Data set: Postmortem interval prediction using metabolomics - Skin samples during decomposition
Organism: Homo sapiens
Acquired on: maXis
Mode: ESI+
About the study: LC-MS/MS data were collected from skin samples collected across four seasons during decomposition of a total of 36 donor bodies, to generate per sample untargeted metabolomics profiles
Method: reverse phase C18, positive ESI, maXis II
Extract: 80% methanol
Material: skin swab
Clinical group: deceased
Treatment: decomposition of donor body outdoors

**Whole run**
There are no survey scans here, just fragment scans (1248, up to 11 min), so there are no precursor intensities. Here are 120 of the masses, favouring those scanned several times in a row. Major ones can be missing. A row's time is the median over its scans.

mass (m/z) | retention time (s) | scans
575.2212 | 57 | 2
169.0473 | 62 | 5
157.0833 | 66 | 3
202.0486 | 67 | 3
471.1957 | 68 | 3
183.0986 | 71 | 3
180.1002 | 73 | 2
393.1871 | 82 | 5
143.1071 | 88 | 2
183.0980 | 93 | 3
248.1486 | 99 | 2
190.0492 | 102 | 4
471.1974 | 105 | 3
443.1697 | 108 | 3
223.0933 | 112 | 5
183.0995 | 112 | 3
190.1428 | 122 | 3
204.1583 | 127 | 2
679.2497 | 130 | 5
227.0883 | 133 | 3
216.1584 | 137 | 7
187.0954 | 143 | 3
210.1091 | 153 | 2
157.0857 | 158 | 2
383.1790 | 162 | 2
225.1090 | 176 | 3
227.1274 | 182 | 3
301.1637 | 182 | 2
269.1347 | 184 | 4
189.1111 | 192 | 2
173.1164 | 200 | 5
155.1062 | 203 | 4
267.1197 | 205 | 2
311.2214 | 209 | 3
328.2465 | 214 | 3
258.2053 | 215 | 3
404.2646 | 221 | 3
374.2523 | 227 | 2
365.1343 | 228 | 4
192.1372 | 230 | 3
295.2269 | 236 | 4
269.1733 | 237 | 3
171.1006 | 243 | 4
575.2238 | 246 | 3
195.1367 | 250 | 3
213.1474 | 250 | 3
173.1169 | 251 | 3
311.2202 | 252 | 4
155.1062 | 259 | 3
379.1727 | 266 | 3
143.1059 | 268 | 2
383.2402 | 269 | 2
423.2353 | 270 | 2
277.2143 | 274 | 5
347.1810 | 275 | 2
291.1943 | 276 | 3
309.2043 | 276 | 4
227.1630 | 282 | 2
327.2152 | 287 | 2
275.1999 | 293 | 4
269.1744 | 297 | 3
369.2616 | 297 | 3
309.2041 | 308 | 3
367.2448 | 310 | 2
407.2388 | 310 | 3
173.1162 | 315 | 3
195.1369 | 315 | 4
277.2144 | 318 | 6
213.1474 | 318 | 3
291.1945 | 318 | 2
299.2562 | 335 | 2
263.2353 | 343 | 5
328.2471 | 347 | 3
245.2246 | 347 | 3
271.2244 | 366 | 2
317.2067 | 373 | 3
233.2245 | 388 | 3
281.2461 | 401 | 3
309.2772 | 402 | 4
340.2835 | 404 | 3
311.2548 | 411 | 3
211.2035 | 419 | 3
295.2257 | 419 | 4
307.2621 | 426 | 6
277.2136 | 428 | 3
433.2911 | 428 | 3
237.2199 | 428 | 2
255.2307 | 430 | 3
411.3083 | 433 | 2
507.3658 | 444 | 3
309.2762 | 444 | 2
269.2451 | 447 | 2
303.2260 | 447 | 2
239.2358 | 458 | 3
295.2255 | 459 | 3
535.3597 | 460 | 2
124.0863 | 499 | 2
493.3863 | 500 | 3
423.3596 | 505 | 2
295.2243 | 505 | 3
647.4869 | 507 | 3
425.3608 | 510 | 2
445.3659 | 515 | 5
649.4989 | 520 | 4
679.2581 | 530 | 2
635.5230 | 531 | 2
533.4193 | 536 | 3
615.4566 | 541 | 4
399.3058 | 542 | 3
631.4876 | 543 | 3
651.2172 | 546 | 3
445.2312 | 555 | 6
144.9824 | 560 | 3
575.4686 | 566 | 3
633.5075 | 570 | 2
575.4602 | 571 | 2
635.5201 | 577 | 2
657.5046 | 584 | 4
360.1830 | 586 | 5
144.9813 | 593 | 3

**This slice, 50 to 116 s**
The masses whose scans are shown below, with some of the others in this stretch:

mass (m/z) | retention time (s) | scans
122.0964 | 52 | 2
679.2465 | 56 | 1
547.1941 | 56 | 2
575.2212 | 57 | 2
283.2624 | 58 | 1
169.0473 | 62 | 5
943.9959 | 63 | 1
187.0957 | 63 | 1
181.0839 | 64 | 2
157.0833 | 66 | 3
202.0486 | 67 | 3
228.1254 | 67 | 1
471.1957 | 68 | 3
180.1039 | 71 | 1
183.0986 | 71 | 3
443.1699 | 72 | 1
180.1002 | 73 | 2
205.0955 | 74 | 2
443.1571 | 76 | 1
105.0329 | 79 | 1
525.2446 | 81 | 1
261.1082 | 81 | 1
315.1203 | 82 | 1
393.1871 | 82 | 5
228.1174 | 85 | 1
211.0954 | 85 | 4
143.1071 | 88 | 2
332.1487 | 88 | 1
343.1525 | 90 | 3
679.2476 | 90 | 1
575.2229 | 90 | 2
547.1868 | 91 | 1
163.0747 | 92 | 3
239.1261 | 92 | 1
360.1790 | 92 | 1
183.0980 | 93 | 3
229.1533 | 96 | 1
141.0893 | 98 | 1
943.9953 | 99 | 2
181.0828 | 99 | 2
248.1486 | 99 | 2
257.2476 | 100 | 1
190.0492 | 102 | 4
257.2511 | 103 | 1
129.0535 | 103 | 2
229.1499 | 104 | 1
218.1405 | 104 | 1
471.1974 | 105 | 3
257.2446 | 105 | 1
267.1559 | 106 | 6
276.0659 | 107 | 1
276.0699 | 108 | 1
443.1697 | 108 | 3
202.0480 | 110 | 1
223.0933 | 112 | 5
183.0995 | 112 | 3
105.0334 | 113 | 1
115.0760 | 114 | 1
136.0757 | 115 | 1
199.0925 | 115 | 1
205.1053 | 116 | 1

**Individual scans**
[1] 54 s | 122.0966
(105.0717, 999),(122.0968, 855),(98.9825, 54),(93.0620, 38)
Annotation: Ion formula probably C8H12N+.
Peaks:
  122.0968 = C8H12N+ (precursor)
  105.0717 = C8H9+ (loss of NH3)

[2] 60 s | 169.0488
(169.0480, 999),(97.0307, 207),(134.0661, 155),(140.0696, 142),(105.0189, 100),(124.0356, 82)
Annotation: Ion formula probably C8H9O4+. A better scan would help confirm this.

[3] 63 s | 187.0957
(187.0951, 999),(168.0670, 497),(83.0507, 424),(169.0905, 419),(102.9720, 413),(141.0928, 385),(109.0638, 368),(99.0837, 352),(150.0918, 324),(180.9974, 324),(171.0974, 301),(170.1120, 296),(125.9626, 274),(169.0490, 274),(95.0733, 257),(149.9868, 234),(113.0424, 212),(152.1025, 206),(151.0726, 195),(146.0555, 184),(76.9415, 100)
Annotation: Ion formula probably C9H15O4+. A better scan would help confirm this.

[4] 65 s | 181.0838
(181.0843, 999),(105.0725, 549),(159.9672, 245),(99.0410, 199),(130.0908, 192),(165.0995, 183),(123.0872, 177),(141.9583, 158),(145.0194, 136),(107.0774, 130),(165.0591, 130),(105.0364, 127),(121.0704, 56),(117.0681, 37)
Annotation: Ion formula probably C10H13O3+. A better scan would help confirm this.

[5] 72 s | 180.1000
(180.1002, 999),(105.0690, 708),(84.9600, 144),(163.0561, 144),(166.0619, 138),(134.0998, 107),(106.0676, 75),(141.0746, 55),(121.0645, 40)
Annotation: The ion is C10H14NO2+.
Peaks:
  180.1002 = C10H14NO2+ (precursor)
  121.0645 = C8H9O+ (loss of C2H5NO)
  105.0690 = C8H9+ (loss of C2H5NO2)

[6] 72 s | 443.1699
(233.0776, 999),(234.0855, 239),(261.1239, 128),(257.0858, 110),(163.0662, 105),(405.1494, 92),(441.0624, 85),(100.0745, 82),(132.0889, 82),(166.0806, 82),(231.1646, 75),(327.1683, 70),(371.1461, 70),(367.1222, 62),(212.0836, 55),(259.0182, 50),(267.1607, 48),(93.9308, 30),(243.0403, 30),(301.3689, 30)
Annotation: Ion formula probably C22H28NaO8+. A better scan would help confirm this.
Peaks:
  405.1494 = C19H26NaO8+ (loss of C3H2)
  267.1607 = C15H23O4+
  261.1239 = C17H18NaO+
  233.0776 = C11H14NaO4+

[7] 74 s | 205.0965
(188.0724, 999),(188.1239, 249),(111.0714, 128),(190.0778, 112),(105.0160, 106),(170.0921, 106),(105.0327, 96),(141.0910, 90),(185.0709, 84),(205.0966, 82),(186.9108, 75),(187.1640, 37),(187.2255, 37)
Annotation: Ion formula probably C11H13N2O2+.
Peaks:
  205.0966 = C11H13N2O2+ (precursor)
  188.0724 = C11H10NO2+ (loss of NH3)
  105.0327 = C7H5O+

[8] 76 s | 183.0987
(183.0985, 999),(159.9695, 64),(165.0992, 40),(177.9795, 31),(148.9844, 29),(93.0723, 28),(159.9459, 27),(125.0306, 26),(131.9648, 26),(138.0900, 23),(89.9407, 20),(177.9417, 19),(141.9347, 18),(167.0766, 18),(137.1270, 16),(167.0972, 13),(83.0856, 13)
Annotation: Reads as inorganic or metal-containing ion. A better scan would help confirm this.

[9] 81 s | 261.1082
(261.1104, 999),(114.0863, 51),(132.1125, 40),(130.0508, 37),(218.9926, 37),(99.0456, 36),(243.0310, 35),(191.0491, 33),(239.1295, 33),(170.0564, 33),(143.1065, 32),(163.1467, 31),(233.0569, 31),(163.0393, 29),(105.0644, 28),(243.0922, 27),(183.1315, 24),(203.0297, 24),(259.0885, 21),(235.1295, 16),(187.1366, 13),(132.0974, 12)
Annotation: Ion formula probably C13H18NaO4+. This ion alone may not settle the call.

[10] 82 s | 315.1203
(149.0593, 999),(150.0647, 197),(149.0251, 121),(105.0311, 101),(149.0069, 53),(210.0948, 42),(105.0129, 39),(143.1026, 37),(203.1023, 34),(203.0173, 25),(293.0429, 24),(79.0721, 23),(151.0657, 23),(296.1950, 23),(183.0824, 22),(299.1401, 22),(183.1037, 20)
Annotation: [M+H]+ of C18H18O5; best candidate, uncertain: Diethylene glycol dibenzoate, O=C(OCCOCCOC(=O)c1ccccc1)c1ccccc1. A better scan would help confirm this.
Peaks:
  149.0593 = C9H9O2+
  149.0251 = C8H5O3+
Chance of each structure for C18H18O5 [M+H]+:
  Diethylene glycol dibenzoate, O=C(OCCOCCOC(=O)c1ccccc1)c1ccccc1, p=63%
  other, p=37%

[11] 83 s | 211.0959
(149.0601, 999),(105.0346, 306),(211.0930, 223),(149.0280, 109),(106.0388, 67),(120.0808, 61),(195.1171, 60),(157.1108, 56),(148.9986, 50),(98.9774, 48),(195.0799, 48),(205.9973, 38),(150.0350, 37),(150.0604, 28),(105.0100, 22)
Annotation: Likely 2-(2-Hydroxyethoxy)ethyl benzoate, O=C(OCCOCCO)c1ccccc1 (C11H14O4, [M+H]+). A better scan would help confirm this.
Peaks:
  149.0601 = C9H9O2+ (*CCOC(=O)c1ccccc1)
  105.0346 = C7H5O+ benzoyl
Chance of each structure for C11H14O4 [M+H]+:
  2-(2-Hydroxyethoxy)ethyl benzoate, O=C(OCCOCCO)c1ccccc1, p=77%
  other, p=23%

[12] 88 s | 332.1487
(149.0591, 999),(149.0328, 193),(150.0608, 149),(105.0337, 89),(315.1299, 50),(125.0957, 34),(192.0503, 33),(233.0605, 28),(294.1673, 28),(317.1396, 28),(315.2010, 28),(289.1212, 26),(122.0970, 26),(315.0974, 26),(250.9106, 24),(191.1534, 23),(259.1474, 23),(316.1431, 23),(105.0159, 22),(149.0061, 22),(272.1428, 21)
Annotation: Likely Diethylene glycol dibenzoate, O=C(OCCOCCOC(=O)c1ccccc1)c1ccccc1 (C18H18O5, [M+NH4]+).
Peaks:
  149.0591 = C9H9O2+ (*CCOC(=O)c1ccccc1)
  105.0337 = C7H5O+ benzoyl
Chance of each structure for C18H18O5 [M+NH4]+:
  Diethylene glycol dibenzoate, O=C(OCCOCCOC(=O)c1ccccc1)c1ccccc1, p=81%
  other, p=19%

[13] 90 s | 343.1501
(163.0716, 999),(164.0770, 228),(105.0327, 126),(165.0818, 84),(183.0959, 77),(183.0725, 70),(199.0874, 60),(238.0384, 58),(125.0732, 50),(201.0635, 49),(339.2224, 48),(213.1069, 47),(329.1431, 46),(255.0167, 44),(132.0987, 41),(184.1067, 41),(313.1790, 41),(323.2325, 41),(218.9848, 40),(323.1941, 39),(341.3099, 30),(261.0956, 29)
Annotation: The ion is C20H23O5+. A better scan would help confirm this. Much of the strong signal is not assigned to this ion.

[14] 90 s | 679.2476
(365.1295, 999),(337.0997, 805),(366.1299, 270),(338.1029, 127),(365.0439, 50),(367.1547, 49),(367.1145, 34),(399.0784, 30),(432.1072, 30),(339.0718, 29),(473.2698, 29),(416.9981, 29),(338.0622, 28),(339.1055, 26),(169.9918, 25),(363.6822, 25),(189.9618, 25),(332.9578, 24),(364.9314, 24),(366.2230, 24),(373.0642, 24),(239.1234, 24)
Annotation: Ion formula probably C35H35N8O5S+. A better scan would help confirm this.
Chance of each structure for C35H34N8O5S [M+H]+:
  [C-]#[N+]C(=Cc1cc2c(s1)-c1ccc(N(C)CCOC(=O)NCc3ccc(COc4nc(N)nc5nc[nH]c45)cc3)cc1C2(C)C)C(=O)OC, p=17%
  COC(=O)C(C#N)=Cc1cc2c(s1)-c1ccc(N(C)CCOC(=O)NCc3ccc(COc4nc(N)nc5nc[nH]c45)cc3)cc1C2(C)C, p=8%
  other, p=75%

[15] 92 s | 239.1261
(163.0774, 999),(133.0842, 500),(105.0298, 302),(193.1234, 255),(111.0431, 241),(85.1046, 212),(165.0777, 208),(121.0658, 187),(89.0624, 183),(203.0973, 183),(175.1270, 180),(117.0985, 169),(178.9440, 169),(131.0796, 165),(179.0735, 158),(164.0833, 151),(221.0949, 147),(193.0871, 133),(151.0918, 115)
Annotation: The ion is C13H19O4+. A better scan would help confirm this. Much of the strong signal is not assigned to this ion.

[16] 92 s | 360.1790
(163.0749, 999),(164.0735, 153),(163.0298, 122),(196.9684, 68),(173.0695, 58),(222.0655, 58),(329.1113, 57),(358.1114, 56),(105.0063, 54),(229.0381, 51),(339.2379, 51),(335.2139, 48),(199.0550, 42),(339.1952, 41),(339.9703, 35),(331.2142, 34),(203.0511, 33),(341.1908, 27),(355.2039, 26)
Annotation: Likely Di(propylene glycol) dibenzoate, CC(COCC(C)OC(=O)c1ccccc1)OC(=O)c1ccccc1 or a close isomer (C20H22O5, [M+NH4]+). A better scan would help confirm this.
Peaks:
  163.0749 = C10H11O2+
Chance of each structure for C20H22O5 [M+NH4]+:
  Di(propylene glycol) dibenzoate, CC(COCC(C)OC(=O)c1ccccc1)OC(=O)c1ccccc1, p=46%
  2-(2-benzoyloxypropoxy)propyl benzoate, CC(COC(=O)c1ccccc1)OCC(C)OC(=O)c1ccccc1, p=19%
  2-(1-benzoyloxypropan-2-yloxy)propyl benzoate, CC(COC(=O)c1ccccc1)OC(C)COC(=O)c1ccccc1, p=9%
  3-(3-benzoyloxypropoxy)propyl benzoate, O=C(OCCCOCCCOC(=O)c1ccccc1)c1ccccc1, p=8%
  other, p=18%

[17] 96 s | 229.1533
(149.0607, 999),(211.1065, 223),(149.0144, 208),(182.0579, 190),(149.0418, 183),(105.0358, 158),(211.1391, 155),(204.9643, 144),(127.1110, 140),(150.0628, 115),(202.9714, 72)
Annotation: Candidate ion formulas, none certain: C11H21N2O3+ 0.38.

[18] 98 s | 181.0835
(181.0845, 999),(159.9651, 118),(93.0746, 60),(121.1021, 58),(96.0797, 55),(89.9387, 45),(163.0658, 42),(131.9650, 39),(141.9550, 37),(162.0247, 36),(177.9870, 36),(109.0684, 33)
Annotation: Ion formula probably C10H13O3+. A better scan would help confirm this.

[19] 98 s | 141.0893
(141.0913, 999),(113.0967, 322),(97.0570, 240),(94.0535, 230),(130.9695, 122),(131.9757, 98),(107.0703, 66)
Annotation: Ion formula probably C8H13O2+. A better scan would help confirm this.

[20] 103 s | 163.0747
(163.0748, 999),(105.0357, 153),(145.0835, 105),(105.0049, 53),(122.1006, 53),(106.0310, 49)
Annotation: Ion formula probably C10H11O2+. A better scan would help confirm this.

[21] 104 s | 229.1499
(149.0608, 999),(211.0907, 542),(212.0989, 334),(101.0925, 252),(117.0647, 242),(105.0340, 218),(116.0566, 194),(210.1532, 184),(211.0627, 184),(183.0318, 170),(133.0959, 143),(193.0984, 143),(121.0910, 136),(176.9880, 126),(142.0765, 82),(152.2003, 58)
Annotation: Low-mass fragments fit 133.0959 C5H13N2O2+.

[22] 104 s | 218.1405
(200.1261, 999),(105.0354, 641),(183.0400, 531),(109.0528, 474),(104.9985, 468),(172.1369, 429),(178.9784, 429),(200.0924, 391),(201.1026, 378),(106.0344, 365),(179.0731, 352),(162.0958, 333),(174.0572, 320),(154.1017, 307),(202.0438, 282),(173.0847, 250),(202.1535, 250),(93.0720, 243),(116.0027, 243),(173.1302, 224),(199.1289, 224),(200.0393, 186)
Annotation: The ion is C10H20NO4+. A better scan would help confirm this.

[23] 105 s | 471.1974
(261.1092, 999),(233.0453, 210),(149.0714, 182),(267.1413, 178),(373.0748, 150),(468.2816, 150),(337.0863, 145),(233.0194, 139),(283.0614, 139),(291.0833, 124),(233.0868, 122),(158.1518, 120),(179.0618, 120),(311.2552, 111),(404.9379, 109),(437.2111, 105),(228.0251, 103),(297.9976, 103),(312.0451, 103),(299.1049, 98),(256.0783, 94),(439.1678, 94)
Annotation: Likely formula C24H32O8 ([M+Na]+, ion C24H32NaO8+). A better scan would help confirm this.
Peaks:
  337.0863 = C14H18NaO8+
  299.1049 = C21H15O2+
  267.1413 = C11H23O7+
  261.1092 = C13H18NaO4+
  233.0453 = C12H9O5+

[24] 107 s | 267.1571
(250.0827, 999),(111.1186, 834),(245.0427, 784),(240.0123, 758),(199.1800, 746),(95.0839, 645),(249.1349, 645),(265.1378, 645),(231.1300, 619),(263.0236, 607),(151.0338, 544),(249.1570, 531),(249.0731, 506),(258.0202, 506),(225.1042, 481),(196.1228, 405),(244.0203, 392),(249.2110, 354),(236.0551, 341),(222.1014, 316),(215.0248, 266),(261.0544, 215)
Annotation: Losses from the precursor: C2H7N to 222.1014. Low-mass fragments fit 111.1186 C8H15+.

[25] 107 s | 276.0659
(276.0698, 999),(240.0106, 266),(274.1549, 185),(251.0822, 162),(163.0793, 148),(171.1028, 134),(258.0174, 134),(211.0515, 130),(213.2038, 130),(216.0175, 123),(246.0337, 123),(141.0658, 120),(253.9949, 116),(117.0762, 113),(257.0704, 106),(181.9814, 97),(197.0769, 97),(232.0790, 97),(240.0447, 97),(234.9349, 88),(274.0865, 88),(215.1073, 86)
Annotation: Losses from the precursor: 2 H2O to 240.0447, CO2 to 232.0790.

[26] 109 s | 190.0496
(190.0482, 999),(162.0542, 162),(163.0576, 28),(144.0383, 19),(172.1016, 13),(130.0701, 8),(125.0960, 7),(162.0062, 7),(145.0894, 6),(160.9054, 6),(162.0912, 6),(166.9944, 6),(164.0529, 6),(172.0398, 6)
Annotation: Likely formula C10H7NO3 ([M+H]+, ion C10H8NO3+).
Peaks:
  190.0482 = C10H8NO3+ (precursor)
  162.0542 = C9H8NO2+ (loss of CO)
Chance of each structure for C10H7NO3 [M+H]+:
  Kynurenic acid, O=C(O)c1cc(=O)c2ccccc2[nH]1, p=30%
  8-hydroxy-2-quinolinecarboxylic acid, O=C(O)c1ccc2cccc(O)c2n1, p=5%
  2-methyl-1,3-dioxoisoindole-4-carbaldehyde, CN1C(=O)c2cccc(C=O)c2C1=O, p=4%
  other, p=61%

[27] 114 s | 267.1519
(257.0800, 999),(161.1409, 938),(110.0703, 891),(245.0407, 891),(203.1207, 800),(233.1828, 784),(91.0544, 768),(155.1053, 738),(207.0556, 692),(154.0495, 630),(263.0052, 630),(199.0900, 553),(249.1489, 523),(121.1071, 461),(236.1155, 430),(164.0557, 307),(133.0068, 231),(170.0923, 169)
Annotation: Losses from the precursor: C5H8 to 199.0900. Low-mass fragments fit 161.1409 C6H17N4O+.

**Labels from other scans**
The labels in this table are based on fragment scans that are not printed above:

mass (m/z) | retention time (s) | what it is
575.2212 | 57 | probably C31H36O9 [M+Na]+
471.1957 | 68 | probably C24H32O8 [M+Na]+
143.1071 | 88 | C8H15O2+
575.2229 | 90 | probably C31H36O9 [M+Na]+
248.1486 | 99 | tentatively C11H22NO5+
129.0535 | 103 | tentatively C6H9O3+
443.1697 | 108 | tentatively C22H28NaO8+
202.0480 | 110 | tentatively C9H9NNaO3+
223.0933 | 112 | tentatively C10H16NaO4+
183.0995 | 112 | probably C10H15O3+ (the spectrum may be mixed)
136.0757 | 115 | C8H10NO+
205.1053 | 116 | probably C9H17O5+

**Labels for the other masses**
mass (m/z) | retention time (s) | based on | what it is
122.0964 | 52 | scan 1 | tentatively C8H12N+
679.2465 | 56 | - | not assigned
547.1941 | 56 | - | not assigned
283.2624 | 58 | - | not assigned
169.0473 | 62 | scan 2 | tentatively C8H9O4+
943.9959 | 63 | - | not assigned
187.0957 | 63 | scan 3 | tentatively C9H15O4+
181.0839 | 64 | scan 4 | tentatively C10H13O3+
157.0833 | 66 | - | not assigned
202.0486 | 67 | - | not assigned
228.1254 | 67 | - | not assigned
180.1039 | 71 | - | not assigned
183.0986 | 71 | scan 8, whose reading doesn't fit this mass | not assigned
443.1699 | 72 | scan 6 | tentatively C22H28NaO8+
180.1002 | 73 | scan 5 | C10H14NO2+
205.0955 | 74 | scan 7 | tentatively C11H13N2O2+
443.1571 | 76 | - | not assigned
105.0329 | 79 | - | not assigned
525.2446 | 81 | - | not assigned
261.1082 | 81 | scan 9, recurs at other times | tentatively C13H18NaO4+ (perhaps background, or a peak's tail)
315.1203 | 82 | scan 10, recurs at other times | tentatively Diethylene glycol dibenzoate, C18H18O5 [M+H]+, usually a lab contaminant (perhaps background, or a peak's tail)
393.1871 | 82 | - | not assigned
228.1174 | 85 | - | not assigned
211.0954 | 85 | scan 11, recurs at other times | likely 2-(2-Hydroxyethoxy)ethyl benzoate, C11H14O4 [M+H]+, usually a lab contaminant (perhaps background, or a peak's tail)
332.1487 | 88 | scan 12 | likely Diethylene glycol dibenzoate, C18H18O5 [M+NH4]+, usually a lab contaminant
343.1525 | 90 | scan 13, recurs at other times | probably C20H23O5+ (the spectrum may be mixed) (perhaps background, or a peak's tail)
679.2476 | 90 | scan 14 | tentatively C35H35N8O5S+
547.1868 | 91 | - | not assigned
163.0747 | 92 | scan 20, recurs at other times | tentatively C10H11O2+ (perhaps background, or a peak's tail)
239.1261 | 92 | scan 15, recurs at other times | probably C13H19O4+ (the spectrum may be mixed) (perhaps background, or a peak's tail)
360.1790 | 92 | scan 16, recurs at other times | likely Di(propylene glycol) dibenzoate or an isomer, C20H22O5 [M+NH4]+, usually a lab contaminant (perhaps background, or a peak's tail)
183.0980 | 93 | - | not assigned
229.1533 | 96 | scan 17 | not assigned
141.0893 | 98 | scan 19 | tentatively C8H13O2+
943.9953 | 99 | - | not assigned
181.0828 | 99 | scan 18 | tentatively C10H13O3+
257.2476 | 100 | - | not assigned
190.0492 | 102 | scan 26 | probably C10H7NO3 [M+H]+
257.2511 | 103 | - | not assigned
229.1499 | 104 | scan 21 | not assigned
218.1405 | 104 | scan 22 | probably C10H20NO4+
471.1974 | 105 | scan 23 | probably C24H32O8 [M+Na]+
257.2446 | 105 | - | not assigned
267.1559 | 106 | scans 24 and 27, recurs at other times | not assigned (perhaps background, or a peak's tail)
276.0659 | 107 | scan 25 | not assigned
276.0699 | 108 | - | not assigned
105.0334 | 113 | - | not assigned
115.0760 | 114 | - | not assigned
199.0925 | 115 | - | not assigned